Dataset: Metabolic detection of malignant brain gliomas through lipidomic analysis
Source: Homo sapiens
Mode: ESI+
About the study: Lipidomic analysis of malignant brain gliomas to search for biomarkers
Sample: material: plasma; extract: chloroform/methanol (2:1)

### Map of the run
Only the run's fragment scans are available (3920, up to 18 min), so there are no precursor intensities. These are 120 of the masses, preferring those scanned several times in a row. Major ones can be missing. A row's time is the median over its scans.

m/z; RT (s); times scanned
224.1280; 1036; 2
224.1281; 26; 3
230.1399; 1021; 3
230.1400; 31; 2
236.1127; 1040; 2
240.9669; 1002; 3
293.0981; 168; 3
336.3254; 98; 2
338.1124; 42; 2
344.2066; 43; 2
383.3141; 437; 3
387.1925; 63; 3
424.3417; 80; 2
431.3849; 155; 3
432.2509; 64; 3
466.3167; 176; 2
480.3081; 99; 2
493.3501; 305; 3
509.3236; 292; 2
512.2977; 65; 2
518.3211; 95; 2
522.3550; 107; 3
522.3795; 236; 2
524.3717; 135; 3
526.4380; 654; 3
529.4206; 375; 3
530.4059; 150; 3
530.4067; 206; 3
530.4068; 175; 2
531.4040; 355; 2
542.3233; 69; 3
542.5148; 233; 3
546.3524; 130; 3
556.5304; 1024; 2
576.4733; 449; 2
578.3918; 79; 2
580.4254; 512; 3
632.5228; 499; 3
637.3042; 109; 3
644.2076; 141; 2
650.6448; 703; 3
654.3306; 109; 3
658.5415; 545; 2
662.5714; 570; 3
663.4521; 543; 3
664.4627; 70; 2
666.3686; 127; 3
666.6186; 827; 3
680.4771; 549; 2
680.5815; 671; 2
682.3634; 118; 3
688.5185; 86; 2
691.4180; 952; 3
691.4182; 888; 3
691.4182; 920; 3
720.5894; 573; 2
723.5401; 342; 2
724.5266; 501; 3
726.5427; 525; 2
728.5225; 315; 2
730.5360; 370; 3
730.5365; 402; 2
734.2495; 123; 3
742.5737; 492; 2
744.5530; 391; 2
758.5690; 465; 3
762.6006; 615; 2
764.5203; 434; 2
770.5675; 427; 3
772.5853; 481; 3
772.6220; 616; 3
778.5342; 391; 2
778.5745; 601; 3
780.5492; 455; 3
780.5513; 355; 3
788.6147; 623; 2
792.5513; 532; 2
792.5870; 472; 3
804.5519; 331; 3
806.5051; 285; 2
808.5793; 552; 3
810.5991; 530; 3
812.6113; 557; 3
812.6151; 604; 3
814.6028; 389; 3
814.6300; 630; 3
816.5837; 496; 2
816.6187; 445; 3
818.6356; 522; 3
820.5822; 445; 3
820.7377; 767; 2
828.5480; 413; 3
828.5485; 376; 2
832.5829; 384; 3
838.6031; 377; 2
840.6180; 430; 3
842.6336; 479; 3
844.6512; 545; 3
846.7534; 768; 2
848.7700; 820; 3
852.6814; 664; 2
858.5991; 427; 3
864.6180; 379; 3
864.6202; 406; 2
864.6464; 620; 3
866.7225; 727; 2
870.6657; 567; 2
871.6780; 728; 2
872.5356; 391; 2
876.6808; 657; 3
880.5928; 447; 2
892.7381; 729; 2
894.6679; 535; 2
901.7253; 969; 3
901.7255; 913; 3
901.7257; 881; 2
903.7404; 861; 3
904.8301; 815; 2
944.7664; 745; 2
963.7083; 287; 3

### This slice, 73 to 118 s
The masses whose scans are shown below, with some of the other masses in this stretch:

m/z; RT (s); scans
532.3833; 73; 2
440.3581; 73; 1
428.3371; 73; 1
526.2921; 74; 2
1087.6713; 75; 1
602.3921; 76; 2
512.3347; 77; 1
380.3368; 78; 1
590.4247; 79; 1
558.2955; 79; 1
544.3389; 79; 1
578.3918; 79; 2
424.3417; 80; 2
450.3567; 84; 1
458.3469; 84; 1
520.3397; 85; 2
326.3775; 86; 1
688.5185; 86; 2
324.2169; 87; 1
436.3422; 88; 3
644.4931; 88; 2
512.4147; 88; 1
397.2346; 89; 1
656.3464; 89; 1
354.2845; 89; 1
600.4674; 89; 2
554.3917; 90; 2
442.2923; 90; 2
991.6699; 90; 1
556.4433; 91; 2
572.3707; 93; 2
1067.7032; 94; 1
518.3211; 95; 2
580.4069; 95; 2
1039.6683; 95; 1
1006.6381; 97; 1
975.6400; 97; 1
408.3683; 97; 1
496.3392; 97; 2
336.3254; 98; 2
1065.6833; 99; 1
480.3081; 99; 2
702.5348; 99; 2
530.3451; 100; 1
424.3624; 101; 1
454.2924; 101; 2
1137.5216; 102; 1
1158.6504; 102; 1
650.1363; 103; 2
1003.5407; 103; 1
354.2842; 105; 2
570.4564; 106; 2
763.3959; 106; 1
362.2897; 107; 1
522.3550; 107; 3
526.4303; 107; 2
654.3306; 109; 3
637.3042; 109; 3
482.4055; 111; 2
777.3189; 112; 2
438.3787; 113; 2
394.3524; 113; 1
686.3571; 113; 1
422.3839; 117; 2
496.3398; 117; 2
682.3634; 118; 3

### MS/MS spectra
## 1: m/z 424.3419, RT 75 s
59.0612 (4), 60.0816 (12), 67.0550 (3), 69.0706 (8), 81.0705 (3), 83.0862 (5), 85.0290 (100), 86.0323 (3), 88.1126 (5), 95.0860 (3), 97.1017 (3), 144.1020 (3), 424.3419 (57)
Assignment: The ion is C25H46NO4+.
Assigned peaks: m/z 60.0816 C3H10N+; m/z 69.0706 C5H9+; m/z 83.0862 C6H11+; m/z 85.0290 C4H5O2+; m/z 88.1126 C5H14N+; m/z 424.3419 precursor

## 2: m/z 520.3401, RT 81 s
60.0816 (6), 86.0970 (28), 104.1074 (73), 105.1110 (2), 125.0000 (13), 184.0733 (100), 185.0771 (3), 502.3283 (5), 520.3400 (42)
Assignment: Fragments are those of a lysophosphatidylcholine. Mass fits LPC 18:2, C26H50NO7P, as [M+H]+.
Assigned peaks: m/z 60.0816 C3H10N+; m/z 86.0970 C5H12N+; m/z 104.1074 C5H14NO+; m/z 125.0000 C2H6O4P+; m/z 184.0733 C5H15NO4P+; m/z 502.3283 C26H49NO6P+ (H2O lost); m/z 520.3400 precursor

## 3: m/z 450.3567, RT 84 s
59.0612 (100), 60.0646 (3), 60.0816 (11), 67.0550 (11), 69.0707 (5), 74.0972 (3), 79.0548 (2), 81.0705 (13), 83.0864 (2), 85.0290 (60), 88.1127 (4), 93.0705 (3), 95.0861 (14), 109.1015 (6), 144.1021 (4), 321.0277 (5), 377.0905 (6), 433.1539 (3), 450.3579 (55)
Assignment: The ion is C27H48NO4+.
Assigned peaks: m/z 60.0816 C3H10N+; m/z 67.0550 C5H7+; m/z 69.0707 C5H9+; m/z 81.0705 C6H9+; m/z 85.0290 C4H5O2+; m/z 95.0861 C7H11+; m/z 109.1015 C8H13+; m/z 450.3579 precursor

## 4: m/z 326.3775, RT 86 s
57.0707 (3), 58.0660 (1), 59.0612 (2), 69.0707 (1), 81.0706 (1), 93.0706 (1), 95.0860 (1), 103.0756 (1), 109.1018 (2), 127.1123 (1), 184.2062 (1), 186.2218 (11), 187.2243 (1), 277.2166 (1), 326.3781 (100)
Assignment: Likely Didecyl-dimethylammonium, CCCCCCCCCC[N+](C)(C)CCCCCCCCCC or a close isomer (C22H48N, [M]+).
Assigned peaks: m/z 57.0707 C4H9+; m/z 58.0660 C3H8N+; m/z 69.0707 C5H9+; m/z 184.2062 C12H26N+ (C10H22 lost); m/z 186.2218 C12H28N+ (C10H20 lost); m/z 326.3781 precursor

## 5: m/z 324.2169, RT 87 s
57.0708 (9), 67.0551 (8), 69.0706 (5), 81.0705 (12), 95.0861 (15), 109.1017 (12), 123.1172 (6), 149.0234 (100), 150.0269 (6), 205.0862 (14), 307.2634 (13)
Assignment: Ion C18H30NO4+, likely [M+NH4]+ of C18H26O4; structure open.
Assigned peaks: m/z 57.0708 C4H9+; m/z 67.0551 C5H7+; m/z 69.0706 C5H9+; m/z 81.0705 C6H9+; m/z 95.0861 C7H11+; m/z 109.1017 C8H13+; m/z 123.1172 C9H15+; m/z 149.0234 C8H5O3+

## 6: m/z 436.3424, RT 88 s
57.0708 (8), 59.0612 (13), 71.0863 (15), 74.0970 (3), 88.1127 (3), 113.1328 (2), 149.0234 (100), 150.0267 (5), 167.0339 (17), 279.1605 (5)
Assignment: Ion C26H46NO4+, likely [M+NH4]+ of C26H42O4; structure open.
Assigned peaks: m/z 57.0708 C4H9+; m/z 71.0863 C5H11+; m/z 149.0234 C8H5O3+; m/z 167.0339 C8H7O4+; m/z 279.1605 C16H23O4+ (C10H23N lost)

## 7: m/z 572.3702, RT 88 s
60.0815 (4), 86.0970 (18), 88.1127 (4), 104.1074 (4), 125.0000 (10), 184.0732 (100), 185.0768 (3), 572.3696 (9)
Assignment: [M+H]+ of LPC 22:4, C30H54NO7P (rule-based lipid annotation).
Assigned peaks: m/z 86.0970 C5H12N+; m/z 88.1127 C5H14N+; m/z 104.1074 C5H14NO+; m/z 125.0000 C2H6O4P+; m/z 184.0732 C5H15NO4P+; m/z 572.3696 precursor

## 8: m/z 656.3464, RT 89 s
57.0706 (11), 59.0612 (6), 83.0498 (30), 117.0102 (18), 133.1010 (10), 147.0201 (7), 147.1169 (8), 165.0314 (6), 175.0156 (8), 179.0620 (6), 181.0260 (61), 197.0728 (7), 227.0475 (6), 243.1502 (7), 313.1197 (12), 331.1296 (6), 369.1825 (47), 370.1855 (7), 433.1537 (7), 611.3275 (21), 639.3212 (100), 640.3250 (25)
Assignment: Ranked ion formulas (unconfirmed): C39H47FN3O5+, score 0.09. Losses from the precursor: NH3 to 639.3212, CH3NO to 611.3275. Small ions: 147.1169 C11H15+, 133.1010 C10H13+, 83.0498 C5H7O+, 59.0612 C2H7N2+, 57.0706 C4H9+.

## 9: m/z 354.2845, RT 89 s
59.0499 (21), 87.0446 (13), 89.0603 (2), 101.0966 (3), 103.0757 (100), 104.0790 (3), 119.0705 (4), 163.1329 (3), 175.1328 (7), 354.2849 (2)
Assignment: Ion C17H40NO6+, likely [M+NH4]+ of C17H36O6; structure open.
Assigned peaks: m/z 59.0499 C3H7O+; m/z 87.0446 C4H7O2+; m/z 103.0757 C5H11O2+; m/z 175.1328 C9H19O3+; m/z 354.2849 precursor
Chance of each structure for C17H36O6 [M+NH4]+: CCCCOCCOCCOCOCCOCCOCCCC 0.42; not listed 0.58

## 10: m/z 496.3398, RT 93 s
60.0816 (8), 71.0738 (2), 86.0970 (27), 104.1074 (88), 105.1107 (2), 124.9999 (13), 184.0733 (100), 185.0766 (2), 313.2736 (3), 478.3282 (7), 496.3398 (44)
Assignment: LPC 16:0, C24H50NO7P, [M+H]+; lysophosphatidylcholine by its class-specific fragments.
Assigned peaks: m/z 60.0816 C3H10N+; m/z 86.0970 C5H12N+; m/z 104.1074 C5H14NO+; m/z 124.9999 C2H6O4P+; m/z 184.0733 C5H15NO4P+; m/z 478.3282 C24H49NO6P+ (H2O lost); m/z 496.3398 precursor

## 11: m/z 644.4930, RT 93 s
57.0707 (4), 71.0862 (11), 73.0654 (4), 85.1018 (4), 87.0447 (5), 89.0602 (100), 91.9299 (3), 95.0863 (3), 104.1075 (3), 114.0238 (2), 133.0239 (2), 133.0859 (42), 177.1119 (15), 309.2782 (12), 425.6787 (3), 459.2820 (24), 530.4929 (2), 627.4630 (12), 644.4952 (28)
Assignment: Ion C32H70NO11+, likely [M+NH4]+ of C32H66O11; structure open.
Assigned peaks: m/z 57.0707 C4H9+; m/z 71.0862 C5H11+; m/z 73.0654 C4H9O+; m/z 87.0447 C4H7O2+; m/z 89.0602 C4H9O2+; m/z 133.0859 C6H13O3+; m/z 177.1119 C8H17O4+; m/z 309.2782 C20H37O2+; m/z 459.2820 C20H43O11+ (C12H27N lost); m/z 644.4952 precursor
Chance of each structure for C32H66O11 [M+NH4]+: CCCCCCCCCCCCOCCOCCOCCOCCOCCOCCOCCOCCOCCOCCO 0.37; CC(C)CC(C)CC(CC(C)C)OCCOCCOCCOCCOCCOCCOCCOCCOCCOCCO 0.06; CCCCCCCCCCC(C)OCCOCCOCCOCCOCCOCCOCCOCCOCCOCCO (in silico) 0.04; not listed 0.53

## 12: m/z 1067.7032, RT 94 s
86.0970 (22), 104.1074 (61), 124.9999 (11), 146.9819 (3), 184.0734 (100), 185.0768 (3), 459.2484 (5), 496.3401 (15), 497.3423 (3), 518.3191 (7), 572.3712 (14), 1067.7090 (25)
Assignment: Small ions: 104.1074 C5H14NO+, 86.0970 C5H12N+.

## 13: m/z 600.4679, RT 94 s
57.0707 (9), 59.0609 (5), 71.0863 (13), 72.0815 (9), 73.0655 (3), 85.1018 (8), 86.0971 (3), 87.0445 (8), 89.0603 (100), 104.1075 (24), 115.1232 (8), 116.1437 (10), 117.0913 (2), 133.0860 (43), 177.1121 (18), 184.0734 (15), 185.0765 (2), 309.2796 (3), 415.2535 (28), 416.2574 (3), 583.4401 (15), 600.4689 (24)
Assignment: The ion is C30H66NO10+. Likely class: Organooxygen compounds.
Assigned peaks: m/z 57.0707 C4H9+; m/z 71.0863 C5H11+; m/z 85.1018 C6H13+; m/z 87.0445 C4H7O2+; m/z 89.0603 C4H9O2+; m/z 133.0860 C6H13O3+; m/z 177.1121 C8H17O4+; m/z 415.2535 C18H39O10+ (C12H27N lost); m/z 583.4401 C30H63O10+ (NH3 lost); m/z 600.4689 precursor

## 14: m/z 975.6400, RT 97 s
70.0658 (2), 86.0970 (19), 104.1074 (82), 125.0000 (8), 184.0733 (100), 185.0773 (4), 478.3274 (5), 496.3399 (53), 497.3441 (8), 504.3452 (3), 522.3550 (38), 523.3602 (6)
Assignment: Small ions: 104.1074 C5H14NO+, 86.0970 C5H12N+.

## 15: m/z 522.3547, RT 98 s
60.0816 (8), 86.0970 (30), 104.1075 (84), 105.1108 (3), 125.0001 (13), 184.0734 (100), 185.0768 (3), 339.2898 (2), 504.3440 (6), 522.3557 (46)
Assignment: [M+H]+ of LPC 18:1, C26H52NO7P (rule-based lipid annotation). The chain is known only by its carbons and double bonds.
Assigned peaks: m/z 60.0816 C3H10N+; m/z 86.0970 C5H12N+; m/z 104.1075 C5H14NO+; m/z 125.0001 C2H6O4P+; m/z 184.0734 C5H15NO4P+; m/z 504.3440 C26H51NO6P+ (H2O lost); m/z 522.3557 precursor

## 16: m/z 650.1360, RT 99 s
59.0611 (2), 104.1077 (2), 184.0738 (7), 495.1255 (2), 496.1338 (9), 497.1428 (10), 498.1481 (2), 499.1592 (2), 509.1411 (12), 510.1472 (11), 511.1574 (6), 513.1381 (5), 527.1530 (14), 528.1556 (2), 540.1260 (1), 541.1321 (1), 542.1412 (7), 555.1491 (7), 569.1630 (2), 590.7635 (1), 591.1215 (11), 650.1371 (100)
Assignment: Ranked ion formulas (unconfirmed): C20H34N3O17P2+, score 0.09. Small ions: 104.1077 C5H14NO+, 59.0611 C2H7N2+.

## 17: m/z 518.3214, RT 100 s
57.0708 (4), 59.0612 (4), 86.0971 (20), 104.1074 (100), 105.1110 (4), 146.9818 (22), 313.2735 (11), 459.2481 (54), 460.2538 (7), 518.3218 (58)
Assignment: Elutes with scan 10, and the two masses fit one molecule, C24H50NO7P, as [M+H]+ there and [M+Na]+ here. Lipid LPC 16:0 (C24H50NO7P, [M+Na]+), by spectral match. Branching and the place of the chain on the backbone are not determined.
Assigned peaks: m/z 57.0708 C4H9+; m/z 86.0971 C5H12N+; m/z 104.1074 C5H14NO+; m/z 146.9818 C2H5NaO4P+; m/z 313.2735 C19H37O3+; m/z 459.2481 C21H41NaO7P+ (C3H9N lost); m/z 518.3218 precursor

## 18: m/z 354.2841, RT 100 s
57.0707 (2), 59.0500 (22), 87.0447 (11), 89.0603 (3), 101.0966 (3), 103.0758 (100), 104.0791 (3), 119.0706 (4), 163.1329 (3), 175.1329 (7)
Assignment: Ion C17H40NO6+, likely [M+NH4]+ of C17H36O6; structure open. Likely class: Organooxygen compounds.
Assigned peaks: m/z 59.0500 C3H7O+; m/z 87.0447 C4H7O2+; m/z 103.0758 C5H11O2+; m/z 175.1329 C9H19O3+
Chance of each structure for C17H36O6 [M+NH4]+: CCCCOCCOCCOCOCCOCCOCCCC 0.42; not listed 0.58

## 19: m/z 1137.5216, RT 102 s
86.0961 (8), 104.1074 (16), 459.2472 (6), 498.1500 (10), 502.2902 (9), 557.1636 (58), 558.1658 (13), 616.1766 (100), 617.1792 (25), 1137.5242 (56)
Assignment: Small ions: 104.1074 C5H14NO+, 86.0961 C5H12N+.

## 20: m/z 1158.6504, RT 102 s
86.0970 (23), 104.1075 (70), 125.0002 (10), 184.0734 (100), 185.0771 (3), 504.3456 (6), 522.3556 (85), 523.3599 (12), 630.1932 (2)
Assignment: Small ions: 104.1075 C5H14NO+, 86.0970 C5H12N+.

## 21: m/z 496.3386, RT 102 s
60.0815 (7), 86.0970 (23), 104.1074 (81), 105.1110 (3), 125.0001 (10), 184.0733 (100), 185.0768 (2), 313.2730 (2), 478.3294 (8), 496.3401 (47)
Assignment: [M+H]+ of LPC 16:0, C24H50NO7P (rule-based lipid annotation). Branching and the place of the chain on the backbone are not determined.
Assigned peaks: m/z 60.0815 C3H10N+; m/z 86.0970 C5H12N+; m/z 104.1074 C5H14NO+; m/z 125.0001 C2H6O4P+; m/z 184.0733 C5H15NO4P+; m/z 478.3294 C24H49NO6P+ (H2O lost); m/z 496.3401 precursor

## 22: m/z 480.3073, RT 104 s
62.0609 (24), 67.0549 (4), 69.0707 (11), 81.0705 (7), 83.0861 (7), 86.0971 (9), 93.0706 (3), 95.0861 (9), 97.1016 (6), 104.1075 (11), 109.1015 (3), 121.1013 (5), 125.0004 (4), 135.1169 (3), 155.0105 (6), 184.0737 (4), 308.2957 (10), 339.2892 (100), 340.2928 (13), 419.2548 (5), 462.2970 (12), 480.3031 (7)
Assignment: Lipid: LPE 18:1 (C23H46NO7P, [M+H]+).
Assigned peaks: m/z 62.0609 C2H8NO+; m/z 67.0549 C5H7+; m/z 69.0707 C5H9+; m/z 81.0705 C6H9+; m/z 83.0861 C6H11+; m/z 95.0861 C7H11+; m/z 97.1016 C7H13+; m/z 121.1013 C9H13+; m/z 155.0105 C3H8O5P+; m/z 308.2957 C20H38NO+ (C3H9O6P lost); m/z 339.2892 C21H39O3+ (C2H8NO4P lost); m/z 419.2548 C21H40O6P+ (C2H7NO lost); m/z 462.2970 C23H45NO6P+ (H2O lost)

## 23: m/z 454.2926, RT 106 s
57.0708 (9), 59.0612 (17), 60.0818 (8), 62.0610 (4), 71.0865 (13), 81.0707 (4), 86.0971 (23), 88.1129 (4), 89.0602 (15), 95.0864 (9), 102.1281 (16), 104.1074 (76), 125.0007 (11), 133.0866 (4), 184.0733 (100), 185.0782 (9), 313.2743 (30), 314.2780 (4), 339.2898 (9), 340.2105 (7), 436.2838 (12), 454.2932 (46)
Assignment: The ion is C21H45NO7P+. Likely class: Glycerophospholipids.
Assigned peaks: m/z 57.0708 C4H9+; m/z 60.0818 C3H10N+; m/z 62.0610 C2H8NO+; m/z 71.0865 C5H11+; m/z 86.0971 C5H12N+; m/z 89.0602 C4H9O2+; m/z 95.0864 C7H11+; m/z 102.1281 C6H16N+; m/z 104.1074 C5H14NO+; m/z 125.0007 C2H6O4P+; m/z 133.0866 C6H13O3+; m/z 184.0733 C5H15NO4P+; m/z 313.2743 C19H37O3+ (C2H8NO4P lost); m/z 436.2838 C21H43NO6P+ (H2O lost); m/z 454.2932 precursor

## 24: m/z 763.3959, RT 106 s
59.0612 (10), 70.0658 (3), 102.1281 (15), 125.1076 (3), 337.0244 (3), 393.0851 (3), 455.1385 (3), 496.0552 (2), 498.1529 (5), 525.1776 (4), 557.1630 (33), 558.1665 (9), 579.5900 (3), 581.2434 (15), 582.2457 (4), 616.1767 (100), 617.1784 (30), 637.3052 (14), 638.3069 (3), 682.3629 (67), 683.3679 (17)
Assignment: Small ions: 102.1281 C6H16N+, 59.0612 C2H7N2+.

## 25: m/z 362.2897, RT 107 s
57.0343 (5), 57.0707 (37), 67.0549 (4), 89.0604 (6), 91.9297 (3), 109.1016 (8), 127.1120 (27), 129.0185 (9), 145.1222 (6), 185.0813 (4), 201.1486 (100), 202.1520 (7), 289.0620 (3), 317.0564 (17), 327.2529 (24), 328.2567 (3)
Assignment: Tentative composition C19H40NO5+.
Assigned peaks: m/z 57.0343 C3H5O+; m/z 57.0707 C4H9+; m/z 109.1016 C8H13+; m/z 127.1120 C8H15O+; m/z 129.0185 C5H5O4+; m/z 145.1222 C8H17O2+; m/z 185.0813 C9H13O4+; m/z 201.1486 C11H21O3+ (C8H19NO2 lost); m/z 327.2529 C19H35O4+ (H2O + NH3 lost)

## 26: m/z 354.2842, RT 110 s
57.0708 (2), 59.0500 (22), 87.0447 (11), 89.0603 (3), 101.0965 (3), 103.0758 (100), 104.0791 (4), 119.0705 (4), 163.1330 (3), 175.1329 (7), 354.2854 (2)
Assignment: Ion C17H40NO6+, likely [M+NH4]+ of C17H36O6; structure open. Likely class: Organooxygen compounds.
Assigned peaks: m/z 59.0500 C3H7O+; m/z 87.0447 C4H7O2+; m/z 103.0758 C5H11O2+; m/z 175.1329 C9H19O3+; m/z 354.2854 precursor
Chance of each structure for C17H36O6 [M+NH4]+: CCCCOCCOCCOCOCCOCCOCCCC 0.42; not listed 0.58

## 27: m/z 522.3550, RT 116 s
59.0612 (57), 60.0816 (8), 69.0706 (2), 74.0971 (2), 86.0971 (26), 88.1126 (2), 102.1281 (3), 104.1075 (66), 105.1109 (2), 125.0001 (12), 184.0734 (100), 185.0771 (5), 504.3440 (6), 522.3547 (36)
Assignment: Lipid: LPC 18:1 (C26H52NO7P, [M+H]+).
Assigned peaks: m/z 60.0816 C3H10N+; m/z 86.0971 C5H12N+; m/z 104.1075 C5H14NO+; m/z 125.0001 C2H6O4P+; m/z 184.0734 C5H15NO4P+; m/z 504.3440 C26H51NO6P+ (H2O lost); m/z 522.3547 precursor

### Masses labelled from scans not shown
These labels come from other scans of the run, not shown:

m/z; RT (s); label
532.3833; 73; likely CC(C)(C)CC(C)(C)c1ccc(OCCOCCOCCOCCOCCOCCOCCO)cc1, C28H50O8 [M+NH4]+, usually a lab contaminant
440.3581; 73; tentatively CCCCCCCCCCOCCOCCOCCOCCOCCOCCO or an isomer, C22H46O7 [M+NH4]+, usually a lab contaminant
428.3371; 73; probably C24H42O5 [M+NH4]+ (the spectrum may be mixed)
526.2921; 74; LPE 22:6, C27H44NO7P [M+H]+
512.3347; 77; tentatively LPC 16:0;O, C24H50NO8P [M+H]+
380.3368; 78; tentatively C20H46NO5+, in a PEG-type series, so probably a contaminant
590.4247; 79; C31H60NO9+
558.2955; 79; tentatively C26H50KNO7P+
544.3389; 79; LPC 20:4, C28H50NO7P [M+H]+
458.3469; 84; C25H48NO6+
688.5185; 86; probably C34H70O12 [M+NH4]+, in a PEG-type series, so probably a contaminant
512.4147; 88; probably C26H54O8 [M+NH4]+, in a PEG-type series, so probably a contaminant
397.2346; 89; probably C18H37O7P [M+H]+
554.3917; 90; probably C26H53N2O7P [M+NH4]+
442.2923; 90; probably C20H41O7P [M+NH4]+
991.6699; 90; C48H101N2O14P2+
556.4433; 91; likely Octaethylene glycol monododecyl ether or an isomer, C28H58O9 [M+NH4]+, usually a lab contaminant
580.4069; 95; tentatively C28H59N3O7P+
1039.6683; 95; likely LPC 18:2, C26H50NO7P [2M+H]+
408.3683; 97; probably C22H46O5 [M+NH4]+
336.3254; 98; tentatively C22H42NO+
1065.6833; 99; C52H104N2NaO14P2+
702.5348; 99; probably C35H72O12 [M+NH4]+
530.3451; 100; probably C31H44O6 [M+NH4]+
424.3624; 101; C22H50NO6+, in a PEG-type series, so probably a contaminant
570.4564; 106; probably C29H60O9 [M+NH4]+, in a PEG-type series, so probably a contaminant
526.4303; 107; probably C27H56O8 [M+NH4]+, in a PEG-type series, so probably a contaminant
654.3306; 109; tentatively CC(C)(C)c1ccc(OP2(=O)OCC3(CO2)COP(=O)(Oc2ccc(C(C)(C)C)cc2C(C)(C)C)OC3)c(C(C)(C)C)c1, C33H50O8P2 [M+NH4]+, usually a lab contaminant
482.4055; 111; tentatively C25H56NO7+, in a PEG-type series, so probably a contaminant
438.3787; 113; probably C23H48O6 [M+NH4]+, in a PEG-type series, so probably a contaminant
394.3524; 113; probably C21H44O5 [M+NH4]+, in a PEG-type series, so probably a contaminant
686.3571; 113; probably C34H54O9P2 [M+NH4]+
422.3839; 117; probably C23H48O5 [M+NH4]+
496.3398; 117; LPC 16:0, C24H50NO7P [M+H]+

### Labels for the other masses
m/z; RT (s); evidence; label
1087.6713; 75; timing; probably [2M+H]+ of the molecule that gives 544.3389 (LPC 20:4)
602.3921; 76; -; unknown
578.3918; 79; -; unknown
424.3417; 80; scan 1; C25H46NO4+
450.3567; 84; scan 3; C27H48NO4+
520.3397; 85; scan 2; LPC 18:2, C26H50NO7P [M+H]+
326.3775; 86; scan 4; likely Didecyl-dimethylammonium or an isomer, C22H48N [M]+, usually a lab contaminant
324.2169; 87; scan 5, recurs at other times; probably C18H26O4 [M+NH4]+ (perhaps background, or a peak's tail)
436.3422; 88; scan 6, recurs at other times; probably C26H42O4 [M+NH4]+ (perhaps background, or a peak's tail)
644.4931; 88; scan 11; probably C32H66O11 [M+NH4]+, in a PEG-type series, so probably a contaminant
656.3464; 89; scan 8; unknown
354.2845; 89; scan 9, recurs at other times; probably C17H36O6 [M+NH4]+ (perhaps background, or a peak's tail)
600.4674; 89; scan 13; C30H66NO10+, in a PEG-type series, so probably a contaminant
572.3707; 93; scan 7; LPC 22:4, C30H54NO7P [M+H]+
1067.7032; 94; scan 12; unknown
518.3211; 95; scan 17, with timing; probably [M+Na]+ of the molecule that gives 496.3392 (LPC 16:0)
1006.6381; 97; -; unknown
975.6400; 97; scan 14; unknown
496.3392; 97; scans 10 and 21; LPC 16:0, C24H50NO7P [M+H]+
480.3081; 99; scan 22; LPE 18:1, C23H46NO7P [M+H]+
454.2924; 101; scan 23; C21H45NO7P+
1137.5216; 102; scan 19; unknown
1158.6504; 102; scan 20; unknown
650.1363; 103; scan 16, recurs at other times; unknown (perhaps background, or a peak's tail)
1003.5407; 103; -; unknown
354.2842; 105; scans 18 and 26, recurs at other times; probably C17H36O6 [M+NH4]+ (perhaps background, or a peak's tail)
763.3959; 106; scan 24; unknown
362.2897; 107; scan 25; tentatively C19H40NO5+
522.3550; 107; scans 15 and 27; LPC 18:1, C26H52NO7P [M+H]+
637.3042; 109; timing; probably [M+H]+ of the molecule that gives 654.3306 (C33H50O8P2), usually a lab contaminant
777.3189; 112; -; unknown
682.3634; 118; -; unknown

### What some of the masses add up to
- At 79 s, 2 masses probably come from one molecule, LPC 20:4 (C28H50NO7P): 544.3389 [M+H]+ and 1087.6713 [2M+H]+.
- At 97 s, 2 masses probably come from one molecule, LPC 16:0 (C24H50NO7P): 496.3392 [M+H]+ and 518.3211 [M+Na]+.
- At 109 s, 2 masses probably come from one molecule, tentatively CC(C)(C)c1ccc(OP2(=O)OCC3(CO2)COP(=O)(Oc2ccc(C(C)(C)C)cc2C(C)(C)C)OC3)c(C(C)(C)C)c1 (C33H50O8P2), usually a lab contaminant: 654.3306 [M+NH4]+ and 637.3042 [M+H]+.